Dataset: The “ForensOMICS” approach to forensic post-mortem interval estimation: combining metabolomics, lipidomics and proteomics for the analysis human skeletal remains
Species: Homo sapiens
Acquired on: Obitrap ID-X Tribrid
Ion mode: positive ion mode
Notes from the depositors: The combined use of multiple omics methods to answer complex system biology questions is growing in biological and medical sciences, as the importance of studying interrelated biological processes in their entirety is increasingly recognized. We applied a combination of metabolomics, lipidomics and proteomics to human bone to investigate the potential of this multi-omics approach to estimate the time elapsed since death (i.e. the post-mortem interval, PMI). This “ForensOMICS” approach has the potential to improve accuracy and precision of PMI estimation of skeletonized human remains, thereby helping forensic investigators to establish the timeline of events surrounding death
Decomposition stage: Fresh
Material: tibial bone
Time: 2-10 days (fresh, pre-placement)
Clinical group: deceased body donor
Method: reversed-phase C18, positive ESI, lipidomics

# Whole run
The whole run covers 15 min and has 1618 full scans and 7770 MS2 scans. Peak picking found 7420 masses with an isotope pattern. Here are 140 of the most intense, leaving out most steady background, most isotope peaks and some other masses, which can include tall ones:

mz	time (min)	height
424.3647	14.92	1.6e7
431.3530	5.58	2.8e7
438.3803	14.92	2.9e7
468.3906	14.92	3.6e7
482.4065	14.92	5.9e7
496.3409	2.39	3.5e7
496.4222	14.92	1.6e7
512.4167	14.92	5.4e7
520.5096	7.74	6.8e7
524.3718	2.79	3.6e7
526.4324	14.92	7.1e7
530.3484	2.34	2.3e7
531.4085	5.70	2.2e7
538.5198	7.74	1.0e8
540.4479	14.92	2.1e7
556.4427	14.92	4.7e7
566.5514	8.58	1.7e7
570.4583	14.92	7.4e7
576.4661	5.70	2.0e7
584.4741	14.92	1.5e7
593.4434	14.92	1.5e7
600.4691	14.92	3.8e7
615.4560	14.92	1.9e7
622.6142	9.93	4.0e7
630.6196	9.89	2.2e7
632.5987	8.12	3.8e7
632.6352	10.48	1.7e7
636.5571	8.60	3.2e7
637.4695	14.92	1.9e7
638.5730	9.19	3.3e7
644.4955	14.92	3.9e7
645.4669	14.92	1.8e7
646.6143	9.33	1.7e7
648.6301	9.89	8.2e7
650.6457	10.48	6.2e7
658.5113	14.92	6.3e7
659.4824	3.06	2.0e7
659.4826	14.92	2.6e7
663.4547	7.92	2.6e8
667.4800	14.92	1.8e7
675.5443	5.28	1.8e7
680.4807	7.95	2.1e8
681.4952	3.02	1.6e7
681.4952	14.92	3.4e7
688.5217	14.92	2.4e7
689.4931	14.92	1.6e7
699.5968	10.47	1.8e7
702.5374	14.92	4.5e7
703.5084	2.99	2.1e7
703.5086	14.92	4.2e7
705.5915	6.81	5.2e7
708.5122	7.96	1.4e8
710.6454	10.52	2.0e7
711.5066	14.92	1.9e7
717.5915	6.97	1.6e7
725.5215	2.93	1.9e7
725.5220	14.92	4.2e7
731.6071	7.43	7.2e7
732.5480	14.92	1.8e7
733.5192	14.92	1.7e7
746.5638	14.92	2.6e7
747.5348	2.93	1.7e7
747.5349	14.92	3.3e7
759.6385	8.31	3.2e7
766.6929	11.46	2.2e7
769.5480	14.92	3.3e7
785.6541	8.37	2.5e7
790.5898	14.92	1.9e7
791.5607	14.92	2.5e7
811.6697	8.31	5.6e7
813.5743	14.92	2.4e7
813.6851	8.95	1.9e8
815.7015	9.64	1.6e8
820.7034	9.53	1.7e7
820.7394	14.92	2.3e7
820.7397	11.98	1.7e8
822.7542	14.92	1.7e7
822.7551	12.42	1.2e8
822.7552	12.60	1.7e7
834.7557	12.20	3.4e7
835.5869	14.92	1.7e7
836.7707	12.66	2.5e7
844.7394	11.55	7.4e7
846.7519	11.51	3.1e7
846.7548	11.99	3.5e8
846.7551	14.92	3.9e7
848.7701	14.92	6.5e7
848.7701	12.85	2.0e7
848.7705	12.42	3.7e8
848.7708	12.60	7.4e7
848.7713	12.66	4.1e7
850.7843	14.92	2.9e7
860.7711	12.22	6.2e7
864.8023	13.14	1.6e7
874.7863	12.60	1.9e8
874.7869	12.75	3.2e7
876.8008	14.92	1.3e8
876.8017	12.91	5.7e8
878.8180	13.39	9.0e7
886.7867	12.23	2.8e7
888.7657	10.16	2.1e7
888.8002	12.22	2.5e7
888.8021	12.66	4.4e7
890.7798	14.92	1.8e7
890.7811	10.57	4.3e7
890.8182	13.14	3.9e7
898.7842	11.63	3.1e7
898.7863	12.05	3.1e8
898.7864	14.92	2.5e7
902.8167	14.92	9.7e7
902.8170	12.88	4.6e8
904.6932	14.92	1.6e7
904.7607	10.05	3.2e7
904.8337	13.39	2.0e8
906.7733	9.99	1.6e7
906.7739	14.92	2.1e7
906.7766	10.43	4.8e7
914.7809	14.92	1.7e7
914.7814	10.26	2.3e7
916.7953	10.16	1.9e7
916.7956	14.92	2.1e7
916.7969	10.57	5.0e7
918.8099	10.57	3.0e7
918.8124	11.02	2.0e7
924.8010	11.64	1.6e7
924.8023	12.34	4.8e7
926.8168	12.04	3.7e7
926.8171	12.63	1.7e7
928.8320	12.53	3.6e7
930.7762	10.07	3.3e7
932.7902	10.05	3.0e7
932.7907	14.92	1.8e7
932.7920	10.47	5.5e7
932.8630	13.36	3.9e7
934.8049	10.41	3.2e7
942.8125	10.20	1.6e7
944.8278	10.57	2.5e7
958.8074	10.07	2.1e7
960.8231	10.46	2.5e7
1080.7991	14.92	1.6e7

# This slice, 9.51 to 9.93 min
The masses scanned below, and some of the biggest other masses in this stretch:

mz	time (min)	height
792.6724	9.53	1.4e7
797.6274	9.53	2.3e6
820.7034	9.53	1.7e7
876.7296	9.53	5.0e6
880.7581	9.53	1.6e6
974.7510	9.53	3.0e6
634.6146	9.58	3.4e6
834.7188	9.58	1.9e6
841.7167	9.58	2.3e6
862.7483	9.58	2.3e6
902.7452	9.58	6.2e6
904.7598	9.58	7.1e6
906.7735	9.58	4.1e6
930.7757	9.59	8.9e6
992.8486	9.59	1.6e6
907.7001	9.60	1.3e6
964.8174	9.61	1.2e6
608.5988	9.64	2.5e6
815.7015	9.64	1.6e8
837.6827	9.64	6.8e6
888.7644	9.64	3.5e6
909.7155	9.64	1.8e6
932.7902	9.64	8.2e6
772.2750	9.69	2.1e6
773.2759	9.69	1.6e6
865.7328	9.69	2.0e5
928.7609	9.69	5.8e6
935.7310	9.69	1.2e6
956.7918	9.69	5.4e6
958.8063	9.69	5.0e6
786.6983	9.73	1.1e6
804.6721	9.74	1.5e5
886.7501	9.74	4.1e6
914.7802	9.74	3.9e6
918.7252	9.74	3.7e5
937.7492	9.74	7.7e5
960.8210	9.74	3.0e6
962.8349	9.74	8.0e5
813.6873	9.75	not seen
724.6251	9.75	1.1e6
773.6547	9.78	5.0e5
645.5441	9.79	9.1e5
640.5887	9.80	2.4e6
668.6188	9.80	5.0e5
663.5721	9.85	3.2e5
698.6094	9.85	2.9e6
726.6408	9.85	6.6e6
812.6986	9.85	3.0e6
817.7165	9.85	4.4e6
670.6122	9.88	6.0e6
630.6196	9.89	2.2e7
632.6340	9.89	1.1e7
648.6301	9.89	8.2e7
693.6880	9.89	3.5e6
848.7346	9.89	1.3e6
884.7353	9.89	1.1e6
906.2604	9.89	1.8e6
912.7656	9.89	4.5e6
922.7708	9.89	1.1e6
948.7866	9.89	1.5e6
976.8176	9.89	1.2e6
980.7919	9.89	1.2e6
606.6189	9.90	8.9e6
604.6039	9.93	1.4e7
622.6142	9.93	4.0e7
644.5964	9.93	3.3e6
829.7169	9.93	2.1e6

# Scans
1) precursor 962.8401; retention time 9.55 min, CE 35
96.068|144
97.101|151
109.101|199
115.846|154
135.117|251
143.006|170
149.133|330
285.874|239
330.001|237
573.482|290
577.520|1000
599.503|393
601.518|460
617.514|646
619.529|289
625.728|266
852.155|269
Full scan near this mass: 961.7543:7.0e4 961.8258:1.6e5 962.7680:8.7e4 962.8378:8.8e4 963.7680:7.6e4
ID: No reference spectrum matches. Formula: undetermined. By mass alone: 149.133 C11H17+, 135.117 C10H15+, 109.101 C8H13+, 97.101 C7H13+.

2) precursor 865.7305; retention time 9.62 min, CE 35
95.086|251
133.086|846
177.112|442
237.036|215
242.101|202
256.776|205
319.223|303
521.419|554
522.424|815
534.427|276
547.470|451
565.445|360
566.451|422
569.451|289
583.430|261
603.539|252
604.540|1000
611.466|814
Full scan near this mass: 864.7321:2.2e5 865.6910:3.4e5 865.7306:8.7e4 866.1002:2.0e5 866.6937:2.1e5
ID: The ion is C56H97O6+. This scan alone may not settle the call. The spectrum may be mixed.
Peak assignments:
95.086: C7H11+
521.419: C32H57O5+
534.427: C33H58O5+•
547.470: C35H63O4+
565.445: C34H61O6+
604.540: C39H72O4+•
611.466: C39H63O5+

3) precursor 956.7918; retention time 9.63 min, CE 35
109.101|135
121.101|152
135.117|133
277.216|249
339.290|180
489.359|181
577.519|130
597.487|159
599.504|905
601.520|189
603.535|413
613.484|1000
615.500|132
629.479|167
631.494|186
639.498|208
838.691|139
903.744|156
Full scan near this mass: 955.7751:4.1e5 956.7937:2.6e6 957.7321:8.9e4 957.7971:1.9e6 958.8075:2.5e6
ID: Ion C59H106NO8+, likely [M+NH4]+ of C59H102O8; structure open.
Peak assignments:
109.101: C8H13+
121.101: C9H13+
135.117: C10H15+
277.216: C18H29O2+
339.290: C21H39O3+
489.359: C30H49O5+
577.519: C37H69O4+
597.487: C39H65O4+
599.504: C39H67O4+
601.520: C39H69O4+
603.535: C39H71O4+
613.484: C39H65O5+
615.500: C39H67O5+
629.479: C39H65O6+
631.494: C39H67O6+
639.498: C41H67O5+
838.691: C53H92NO6+
903.744: C59H99O6+ (2 H2O + NH3 lost)

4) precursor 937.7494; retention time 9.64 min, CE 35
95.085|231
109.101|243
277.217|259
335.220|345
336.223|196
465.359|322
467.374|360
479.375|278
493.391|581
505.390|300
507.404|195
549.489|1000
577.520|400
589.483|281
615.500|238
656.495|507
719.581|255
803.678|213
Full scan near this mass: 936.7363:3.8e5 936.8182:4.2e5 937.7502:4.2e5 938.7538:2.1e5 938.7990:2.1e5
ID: Tentative composition C57H102NaO8+.
Peak assignments:
95.085: C7H11+
109.101: C8H13+
277.217: C18H29O2+
335.220: C18H32NaO4+
465.359: C28H49O5+
467.374: C28H51O5+
479.375: C29H51O5+
505.390: C31H53O5+
507.404: C31H55O5+
549.489: C35H65O4+
577.520: C37H69O4+
589.483: C37H65O5+
615.500: C39H67O5+
803.678: C50H91O7+

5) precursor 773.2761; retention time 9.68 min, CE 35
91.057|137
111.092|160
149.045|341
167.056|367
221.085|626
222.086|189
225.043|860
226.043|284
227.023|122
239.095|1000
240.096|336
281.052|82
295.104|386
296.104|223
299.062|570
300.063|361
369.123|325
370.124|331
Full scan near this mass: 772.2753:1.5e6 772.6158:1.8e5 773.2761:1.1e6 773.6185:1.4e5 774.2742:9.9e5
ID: Likely siloxane background ion.

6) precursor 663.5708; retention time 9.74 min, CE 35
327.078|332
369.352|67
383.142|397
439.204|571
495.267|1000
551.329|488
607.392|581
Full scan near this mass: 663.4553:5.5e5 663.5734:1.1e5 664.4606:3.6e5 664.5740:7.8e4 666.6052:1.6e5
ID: The ion is C45H75O3+. This scan alone may not settle the call. Much of the strong signal is not assigned to this ion. The spectrum may be mixed.

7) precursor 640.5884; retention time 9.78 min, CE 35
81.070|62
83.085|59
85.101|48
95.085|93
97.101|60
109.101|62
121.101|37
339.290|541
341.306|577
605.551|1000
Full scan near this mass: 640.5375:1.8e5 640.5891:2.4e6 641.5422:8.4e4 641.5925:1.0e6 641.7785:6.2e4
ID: The fragments point to diacylglycerol: DG 18:0_18:1, C39H74O5, [M+NH4]+.
Peak assignments:
81.070: C6H9+
83.085: C6H11+
85.101: C6H13+
95.085: C7H11+
97.101: C7H13+
109.101: C8H13+
339.290: C21H39O3+
341.306: C21H41O3+
605.551: C39H73O4+ (H2O + NH3 lost)

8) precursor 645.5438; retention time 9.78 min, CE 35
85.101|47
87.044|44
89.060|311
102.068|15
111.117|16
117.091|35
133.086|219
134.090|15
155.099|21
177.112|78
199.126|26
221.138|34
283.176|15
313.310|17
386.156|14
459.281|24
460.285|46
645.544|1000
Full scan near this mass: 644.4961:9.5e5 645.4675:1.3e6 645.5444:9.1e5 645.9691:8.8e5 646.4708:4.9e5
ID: Elutes with scan 7, and together they fit one molecule, C39H74O5, as [M+NH4]+ there and [M+Na]+ here. The ion is then C39H74NaO5+.
Peak assignments:
85.101: C6H13+
87.044: C4H7O2+
111.117: C8H15+
117.091: C6H13O2+
313.310: C20H41O2+
645.544: C39H74NaO5+ (precursor)

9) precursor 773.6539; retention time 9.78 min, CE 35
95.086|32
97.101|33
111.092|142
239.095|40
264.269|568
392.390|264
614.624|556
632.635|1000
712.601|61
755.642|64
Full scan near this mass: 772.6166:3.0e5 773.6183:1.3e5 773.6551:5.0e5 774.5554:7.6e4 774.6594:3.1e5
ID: Probably PE-Cer 42:1;O2, C44H89N2O6P, as [M+H]+.
Peak assignments:
111.092: C6H11N2+
264.269: C18H34N+
392.390: C26H50NO+
614.624: C42H80NO+
632.635: C42H82NO2+
712.601: C42H83NO5P+ (C2H7NO lost)
755.642: C44H88N2O5P+ (H2O lost)

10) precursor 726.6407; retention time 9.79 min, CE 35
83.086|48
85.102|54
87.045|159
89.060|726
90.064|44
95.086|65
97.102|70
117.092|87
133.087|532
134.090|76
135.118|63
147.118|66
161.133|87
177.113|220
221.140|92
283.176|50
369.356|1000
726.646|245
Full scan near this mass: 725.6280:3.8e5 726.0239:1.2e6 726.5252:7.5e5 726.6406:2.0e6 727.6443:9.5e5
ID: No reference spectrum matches. Formula: undetermined. By mass alone: 97.102 C7H13+, 95.086 C7H11+, 89.060 C4H9O2+, 87.045 C4H7O2+, 85.102 C6H13+. Commonly read as 89.060 (polyethylene glycol unit), though other structures fit. The spectrum may be mixed.

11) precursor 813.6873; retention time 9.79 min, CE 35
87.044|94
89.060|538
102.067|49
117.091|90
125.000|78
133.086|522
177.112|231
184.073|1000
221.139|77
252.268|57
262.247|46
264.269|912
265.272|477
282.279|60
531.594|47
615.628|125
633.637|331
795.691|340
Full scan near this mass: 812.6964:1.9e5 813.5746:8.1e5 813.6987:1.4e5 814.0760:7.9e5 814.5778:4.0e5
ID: Level 3: SM 42:2;O2 | C47H93N2O6P | [M+H]+.
Peak assignments:
87.044: C4H7O2+
117.091: C6H13O2+
125.000: C2H6O4P+
184.073: C5H15NO4P+
252.268: C17H34N+
264.269: C18H34N+
282.279: C18H36NO+

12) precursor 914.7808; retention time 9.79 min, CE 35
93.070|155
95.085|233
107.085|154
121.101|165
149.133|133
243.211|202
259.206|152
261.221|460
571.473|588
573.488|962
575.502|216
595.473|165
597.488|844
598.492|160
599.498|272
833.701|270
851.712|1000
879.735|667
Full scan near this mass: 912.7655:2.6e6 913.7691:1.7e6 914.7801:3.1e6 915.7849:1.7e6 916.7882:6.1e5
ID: Ion C57H104NO7+, likely [M+NH4]+ of C57H100O7; structure open. Likely class: Glycerolipids.
Peak assignments:
93.070: C7H9+
95.085: C7H11+
107.085: C8H11+
121.101: C9H13+
149.133: C11H17+
243.211: C18H27+
259.206: C18H27O+
261.221: C18H29O+
571.473: C37H63O4+
573.488: C37H65O4+
575.502: C37H67O4+
597.488: C39H65O4+
833.701: C55H93O5+
851.712: C55H95O6+

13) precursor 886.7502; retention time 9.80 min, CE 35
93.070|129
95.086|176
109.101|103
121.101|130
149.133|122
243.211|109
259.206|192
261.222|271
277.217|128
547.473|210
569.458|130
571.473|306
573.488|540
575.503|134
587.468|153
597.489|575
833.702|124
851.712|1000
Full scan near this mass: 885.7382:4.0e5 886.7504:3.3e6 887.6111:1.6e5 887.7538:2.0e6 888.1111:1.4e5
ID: Ion C55H100NO7+, likely [M+NH4]+ of C55H96O7; structure open. Likely class: Glycerolipids.
Peak assignments:
93.070: C7H9+
95.086: C7H11+
109.101: C8H13+
121.101: C9H13+
149.133: C11H17+
243.211: C18H27+
259.206: C18H27O+
261.222: C18H29O+
277.217: C18H29O2+
547.473: C35H63O4+
569.458: C37H61O4+
571.473: C37H63O4+
573.488: C37H65O4+
575.503: C37H67O4+
587.468: C37H63O5+
597.489: C39H65O4+
833.702: C55H93O5+ (2 H2O + NH3 lost)
851.712: C55H95O6+ (H2O + NH3 lost)

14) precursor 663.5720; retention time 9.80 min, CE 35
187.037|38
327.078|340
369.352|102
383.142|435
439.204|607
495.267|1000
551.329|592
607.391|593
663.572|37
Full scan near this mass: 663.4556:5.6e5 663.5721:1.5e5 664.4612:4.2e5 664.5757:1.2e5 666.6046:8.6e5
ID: The ion is C45H75O3+. This scan alone may not settle the call. Much of the strong signal is not assigned to this ion. The spectrum may be mixed.

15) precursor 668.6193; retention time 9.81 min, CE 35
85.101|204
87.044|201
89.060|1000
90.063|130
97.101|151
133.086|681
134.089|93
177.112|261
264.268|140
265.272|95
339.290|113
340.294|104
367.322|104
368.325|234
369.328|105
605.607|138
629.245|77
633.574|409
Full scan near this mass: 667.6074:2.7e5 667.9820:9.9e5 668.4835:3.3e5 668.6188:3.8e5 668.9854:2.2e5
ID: Ion C41H82NO5+, likely [M+NH4]+ of C41H78O5; structure open. The spectrum may be mixed.
Peak assignments:
85.101: C6H13+
87.044: C4H7O2+
97.101: C7H13+
264.268: C18H34N+
339.290: C21H39O3+
367.322: C26H41N+•

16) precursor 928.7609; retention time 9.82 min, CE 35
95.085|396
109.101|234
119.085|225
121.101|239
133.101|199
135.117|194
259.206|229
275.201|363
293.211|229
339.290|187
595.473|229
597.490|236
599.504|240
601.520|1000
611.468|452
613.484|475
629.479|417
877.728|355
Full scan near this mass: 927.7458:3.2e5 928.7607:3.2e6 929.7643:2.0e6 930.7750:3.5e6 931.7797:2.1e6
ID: Tentative composition C57H102NO8+.
Peak assignments:
95.085: C7H11+
109.101: C8H13+
119.085: C9H11+
121.101: C9H13+
135.117: C10H15+
259.206: C18H27O+
275.201: C18H27O2+
293.211: C18H29O3+
339.290: C21H39O3+
595.473: C39H63O4+
597.490: C39H65O4+
599.504: C39H67O4+
601.520: C39H69O4+
611.468: C39H63O5+
613.484: C39H65O5+
629.479: C39H65O6+

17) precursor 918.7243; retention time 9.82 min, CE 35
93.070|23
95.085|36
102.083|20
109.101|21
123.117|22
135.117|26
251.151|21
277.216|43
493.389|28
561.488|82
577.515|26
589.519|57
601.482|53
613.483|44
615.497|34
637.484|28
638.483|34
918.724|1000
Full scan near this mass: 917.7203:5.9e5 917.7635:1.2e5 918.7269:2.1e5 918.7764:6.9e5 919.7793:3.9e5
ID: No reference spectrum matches. Formula: undetermined. By mass alone: 135.117 C10H15+, 123.117 C9H15+, 109.101 C8H13+, 95.085 C7H11+, 93.070 C7H9+. The spectrum may be mixed.

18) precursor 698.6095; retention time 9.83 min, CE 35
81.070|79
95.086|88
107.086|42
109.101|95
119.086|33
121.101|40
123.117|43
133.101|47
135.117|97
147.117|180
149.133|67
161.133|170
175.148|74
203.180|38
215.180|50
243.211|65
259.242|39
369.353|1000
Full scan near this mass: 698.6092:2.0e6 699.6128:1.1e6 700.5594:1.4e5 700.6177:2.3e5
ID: Ion C45H80NO4+, likely [M+NH4]+ of C45H76O4; structure open.
Peak assignments:
81.070: C6H9+
95.086: C7H11+
107.086: C8H11+
109.101: C8H13+
121.101: C9H13+
123.117: C9H15+
135.117: C10H15+
147.117: C11H15+
149.133: C11H17+
161.133: C12H17+
175.148: C13H19+
215.180: C16H23+
243.211: C18H27+
369.353: C27H45+

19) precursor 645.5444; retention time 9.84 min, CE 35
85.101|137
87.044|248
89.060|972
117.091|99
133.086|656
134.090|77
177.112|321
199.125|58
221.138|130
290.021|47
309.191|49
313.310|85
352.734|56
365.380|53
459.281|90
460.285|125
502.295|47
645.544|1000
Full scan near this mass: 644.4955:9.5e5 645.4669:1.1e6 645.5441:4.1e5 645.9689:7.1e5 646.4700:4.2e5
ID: Appears at about the same time as scan 7, and the two masses fit one molecule, C39H74O5, as [M+NH4]+ there and [M+Na]+ here. The ion is then C39H74NaO5+.
Peak assignments:
85.101: C6H13+
87.044: C4H7O2+
117.091: C6H13O2+
313.310: C20H41O2+
645.544: C39H74NaO5+ (precursor)

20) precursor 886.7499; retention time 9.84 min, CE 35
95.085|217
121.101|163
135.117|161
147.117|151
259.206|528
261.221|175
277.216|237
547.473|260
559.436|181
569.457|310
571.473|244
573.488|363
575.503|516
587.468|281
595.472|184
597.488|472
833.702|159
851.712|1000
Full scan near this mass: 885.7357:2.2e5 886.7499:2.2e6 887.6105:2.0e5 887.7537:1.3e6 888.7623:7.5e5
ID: Tentative composition C55H100NO7+.
Peak assignments:
95.085: C7H11+
121.101: C9H13+
135.117: C10H15+
147.117: C11H15+
259.206: C18H27O+
261.221: C18H29O+
277.216: C18H29O2+
547.473: C35H63O4+
559.436: C35H59O5+
569.457: C37H61O4+
571.473: C37H63O4+
573.488: C37H65O4+
575.503: C37H67O4+
587.468: C37H63O5+
597.488: C39H65O4+
833.702: C55H93O5+ (2 H2O + NH3 lost)
851.712: C55H95O6+ (H2O + NH3 lost)

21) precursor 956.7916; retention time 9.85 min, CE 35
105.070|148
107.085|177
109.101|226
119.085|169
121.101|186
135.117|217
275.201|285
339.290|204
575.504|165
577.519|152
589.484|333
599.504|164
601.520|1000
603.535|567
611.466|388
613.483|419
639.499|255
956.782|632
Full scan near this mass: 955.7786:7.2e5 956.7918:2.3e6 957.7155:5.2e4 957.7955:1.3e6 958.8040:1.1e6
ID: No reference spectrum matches. Formula: undetermined. By mass alone: 135.117 C10H15+, 121.101 C9H13+, 119.085 C9H11+, 109.101 C8H13+, 107.085 C8H11+, 105.070 C8H9+.

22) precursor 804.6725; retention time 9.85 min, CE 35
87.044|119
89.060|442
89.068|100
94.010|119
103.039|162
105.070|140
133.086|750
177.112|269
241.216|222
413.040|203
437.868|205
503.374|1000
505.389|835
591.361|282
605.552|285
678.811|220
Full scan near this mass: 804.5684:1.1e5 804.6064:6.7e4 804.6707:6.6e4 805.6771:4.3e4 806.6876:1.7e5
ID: Tentative composition C49H90NO7+. The spectrum may be mixed.
Peak assignments:
87.044: C4H7O2+
103.039: C4H7O3+
105.070: C8H9+
241.216: C15H29O2+
503.374: C31H51O5+
505.389: C31H53O5+
605.552: C39H73O4+

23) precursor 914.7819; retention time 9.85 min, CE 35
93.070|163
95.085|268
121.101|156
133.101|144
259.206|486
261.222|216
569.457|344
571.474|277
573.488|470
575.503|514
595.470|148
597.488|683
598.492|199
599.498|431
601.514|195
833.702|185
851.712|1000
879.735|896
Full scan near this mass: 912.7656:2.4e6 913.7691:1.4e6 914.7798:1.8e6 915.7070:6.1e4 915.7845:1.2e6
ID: Ion C57H104NO7+, likely [M+NH4]+ of C57H100O7; structure open. Likely class: Glycerolipids.
Peak assignments:
93.070: C7H9+
95.085: C7H11+
121.101: C9H13+
259.206: C18H27O+
261.222: C18H29O+
569.457: C37H61O4+
571.474: C37H63O4+
573.488: C37H65O4+
575.503: C37H67O4+
597.488: C39H65O4+
833.702: C55H93O5+
851.712: C55H95O6+

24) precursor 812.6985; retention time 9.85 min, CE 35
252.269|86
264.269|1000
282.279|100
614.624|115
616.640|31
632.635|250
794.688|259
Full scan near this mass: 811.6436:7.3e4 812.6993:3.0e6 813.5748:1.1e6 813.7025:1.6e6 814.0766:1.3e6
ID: [M+H]+ of HexCer 18:1;O2/24:0, C48H93NO8 (rule-based lipid annotation).
Peak assignments:
252.269: C17H34N+
264.269: C18H34N+
282.279: C18H36NO+
614.624: C42H80NO+
632.635: C42H82NO2+
794.688: C48H92NO7+ (H2O lost)

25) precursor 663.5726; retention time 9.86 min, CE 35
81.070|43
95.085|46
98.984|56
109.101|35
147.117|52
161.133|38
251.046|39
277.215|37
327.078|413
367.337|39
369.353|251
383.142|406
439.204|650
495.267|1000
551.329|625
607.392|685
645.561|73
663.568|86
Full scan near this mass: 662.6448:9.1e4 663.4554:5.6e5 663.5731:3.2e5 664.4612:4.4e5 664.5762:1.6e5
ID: The ion is C45H75O3+. This scan alone may not settle the call. Much of the strong signal is not assigned to this ion. The spectrum may be mixed.

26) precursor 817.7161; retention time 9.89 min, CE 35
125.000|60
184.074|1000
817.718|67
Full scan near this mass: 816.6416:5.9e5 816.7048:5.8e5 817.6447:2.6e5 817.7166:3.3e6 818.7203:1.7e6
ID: Ion C47H98N2O6P+, likely [M+H]+ of C47H97N2O6P; structure open. Likely class: Sphingolipids.
Peak assignments:
125.000: C2H6O4P+
184.074: C5H15NO4P+
817.718: C47H98N2O6P+ (precursor)

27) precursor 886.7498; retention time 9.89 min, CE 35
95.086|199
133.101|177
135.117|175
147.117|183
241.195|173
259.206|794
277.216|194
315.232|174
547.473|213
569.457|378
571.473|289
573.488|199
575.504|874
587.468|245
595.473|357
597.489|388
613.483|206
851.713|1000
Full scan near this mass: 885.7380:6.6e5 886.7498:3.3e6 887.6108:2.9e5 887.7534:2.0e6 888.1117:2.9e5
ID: Tentative composition C55H100NO7+.
Peak assignments:
95.086: C7H11+
135.117: C10H15+
147.117: C11H15+
241.195: C18H25+
259.206: C18H27O+
277.216: C18H29O2+
315.232: C21H31O2+
547.473: C35H63O4+
569.457: C37H61O4+
571.473: C37H63O4+
573.488: C37H65O4+
575.504: C37H67O4+
587.468: C37H63O5+
597.489: C39H65O4+
613.483: C39H65O5+
851.713: C55H95O6+ (H2O + NH3 lost)

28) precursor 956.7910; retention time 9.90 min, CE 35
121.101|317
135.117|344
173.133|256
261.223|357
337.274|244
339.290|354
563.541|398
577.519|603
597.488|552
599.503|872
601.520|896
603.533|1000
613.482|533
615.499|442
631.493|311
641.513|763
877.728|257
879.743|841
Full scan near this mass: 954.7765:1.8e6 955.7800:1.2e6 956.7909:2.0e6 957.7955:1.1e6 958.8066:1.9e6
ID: Tentative composition C57H107NNaO8+. Another ion of the same compound would help confirm this.
Peak assignments:
121.101: C9H13+
135.117: C10H15+
173.133: C13H17+
337.274: C21H37O3+
339.290: C21H39O3+
563.541: C37H71O3+
577.519: C37H69O4+
599.503: C39H67O4+
601.520: C39H69O4+
613.482: C37H66NaO5+
615.499: C39H67O5+
631.493: C39H67O6+
641.513: C39H70NaO5+

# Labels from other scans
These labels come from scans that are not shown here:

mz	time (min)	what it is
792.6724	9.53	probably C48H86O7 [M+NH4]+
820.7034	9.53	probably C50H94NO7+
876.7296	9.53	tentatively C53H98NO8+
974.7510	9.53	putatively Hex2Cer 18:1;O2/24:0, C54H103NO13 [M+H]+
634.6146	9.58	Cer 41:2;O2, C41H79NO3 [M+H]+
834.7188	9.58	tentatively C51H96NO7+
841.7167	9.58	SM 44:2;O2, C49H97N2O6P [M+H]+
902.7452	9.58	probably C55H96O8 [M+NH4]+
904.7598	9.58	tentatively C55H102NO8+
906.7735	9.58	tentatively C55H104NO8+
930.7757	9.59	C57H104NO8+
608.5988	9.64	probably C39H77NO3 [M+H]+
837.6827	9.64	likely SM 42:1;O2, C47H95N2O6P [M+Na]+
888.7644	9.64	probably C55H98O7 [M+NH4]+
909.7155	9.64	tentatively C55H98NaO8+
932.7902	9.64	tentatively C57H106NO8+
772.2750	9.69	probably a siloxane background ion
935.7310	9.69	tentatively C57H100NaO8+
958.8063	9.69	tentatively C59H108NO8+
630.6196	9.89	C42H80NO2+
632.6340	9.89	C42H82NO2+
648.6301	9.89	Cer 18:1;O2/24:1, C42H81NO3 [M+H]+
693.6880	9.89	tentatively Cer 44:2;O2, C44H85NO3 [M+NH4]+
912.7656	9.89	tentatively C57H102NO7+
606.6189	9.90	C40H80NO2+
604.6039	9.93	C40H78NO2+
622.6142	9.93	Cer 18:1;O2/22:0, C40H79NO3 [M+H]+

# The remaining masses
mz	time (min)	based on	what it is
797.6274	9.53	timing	probably [M+Na]+ of the molecule that gives 792.6724 (C48H86O7)
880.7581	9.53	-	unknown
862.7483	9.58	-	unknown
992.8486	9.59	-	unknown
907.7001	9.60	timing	probably [M+Na]+ of the molecule that gives 902.7452 (C55H96O8)
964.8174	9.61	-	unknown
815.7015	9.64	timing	probably [M+H]+ of the molecule that gives 837.6827 (likely SM 42:1;O2)
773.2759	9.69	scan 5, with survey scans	probably an isotope peak of 772.2750
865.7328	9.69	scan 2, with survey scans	probably an isotope peak of 864.7294, and not the ion that its scan alone suggests
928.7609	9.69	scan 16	tentatively C57H102NO8+
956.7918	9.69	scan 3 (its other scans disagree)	probably C59H102O8 [M+NH4]+
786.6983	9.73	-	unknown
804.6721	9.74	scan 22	tentatively C49H90NO7+ (the spectrum may be mixed)
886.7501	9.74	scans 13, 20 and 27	probably C55H96O7 [M+NH4]+
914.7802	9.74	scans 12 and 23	probably C57H100O7 [M+NH4]+
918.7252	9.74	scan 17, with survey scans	probably an isotope peak of 917.7203
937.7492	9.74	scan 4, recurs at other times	tentatively C57H102NaO8+ (perhaps background, or a peak's tail)
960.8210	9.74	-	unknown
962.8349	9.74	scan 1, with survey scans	probably an isotope peak of 960.8210
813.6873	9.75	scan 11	SM 42:2;O2, C47H93N2O6P [M+H]+ (not in the survey scan, so doubtful)
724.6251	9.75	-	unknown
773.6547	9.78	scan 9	likely PE-Cer 42:1;O2, C44H89N2O6P [M+H]+
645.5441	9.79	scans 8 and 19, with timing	probably [M+Na]+ of the molecule that gives 640.5887 (DG 18:0_18:1)
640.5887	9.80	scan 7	DG 18:0_18:1, C39H74O5 [M+NH4]+
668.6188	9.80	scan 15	probably C41H78O5 [M+NH4]+ (the spectrum may be mixed)
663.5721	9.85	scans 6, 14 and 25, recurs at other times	probably C45H75O3+ (the spectrum may be mixed) (perhaps background, or a peak's tail)
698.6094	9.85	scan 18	probably C45H76O4 [M+NH4]+
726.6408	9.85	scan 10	unknown
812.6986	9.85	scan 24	HexCer 18:1;O2/24:0, C48H93NO8 [M+H]+
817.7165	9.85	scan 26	probably C47H97N2O6P [M+H]+
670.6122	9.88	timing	probably [M+Na]+ of the molecule that gives 648.6301 (Cer 18:1;O2/24:1)
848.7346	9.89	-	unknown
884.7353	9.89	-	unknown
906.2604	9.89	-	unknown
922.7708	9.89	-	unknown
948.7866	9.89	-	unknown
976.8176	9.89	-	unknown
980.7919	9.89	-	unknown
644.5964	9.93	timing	probably [M+Na]+ of the molecule that gives 622.6142 (Cer 18:1;O2/22:0)
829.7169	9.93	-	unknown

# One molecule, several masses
- At 9.53 min, 2 masses probably come from one molecule, C48H86O7: 792.6724 [M+NH4]+ and 797.6274 [M+Na]+.
- At 9.58 min, 2 masses probably come from one molecule, C55H96O8: 902.7452 [M+NH4]+ and 907.7001 [M+Na]+.
- At 9.64 min, 2 masses probably come from one molecule, likely SM 42:1;O2 (C47H95N2O6P): 837.6827 [M+Na]+ and 815.7015 [M+H]+.
- At 9.80 min, 2 masses probably come from one molecule, DG 18:0_18:1 (C39H74O5): 640.5887 [M+NH4]+ and 645.5441 [M+Na]+.
- At 9.89 min, 2 masses probably come from one molecule, Cer 18:1;O2/24:1 (C42H81NO3): 648.6301 [M+H]+ and 670.6122 [M+Na]+.
- At 9.93 min, 2 masses probably come from one molecule, Cer 18:1;O2/22:0 (C40H79NO3): 622.6142 [M+H]+ and 644.5964 [M+Na]+.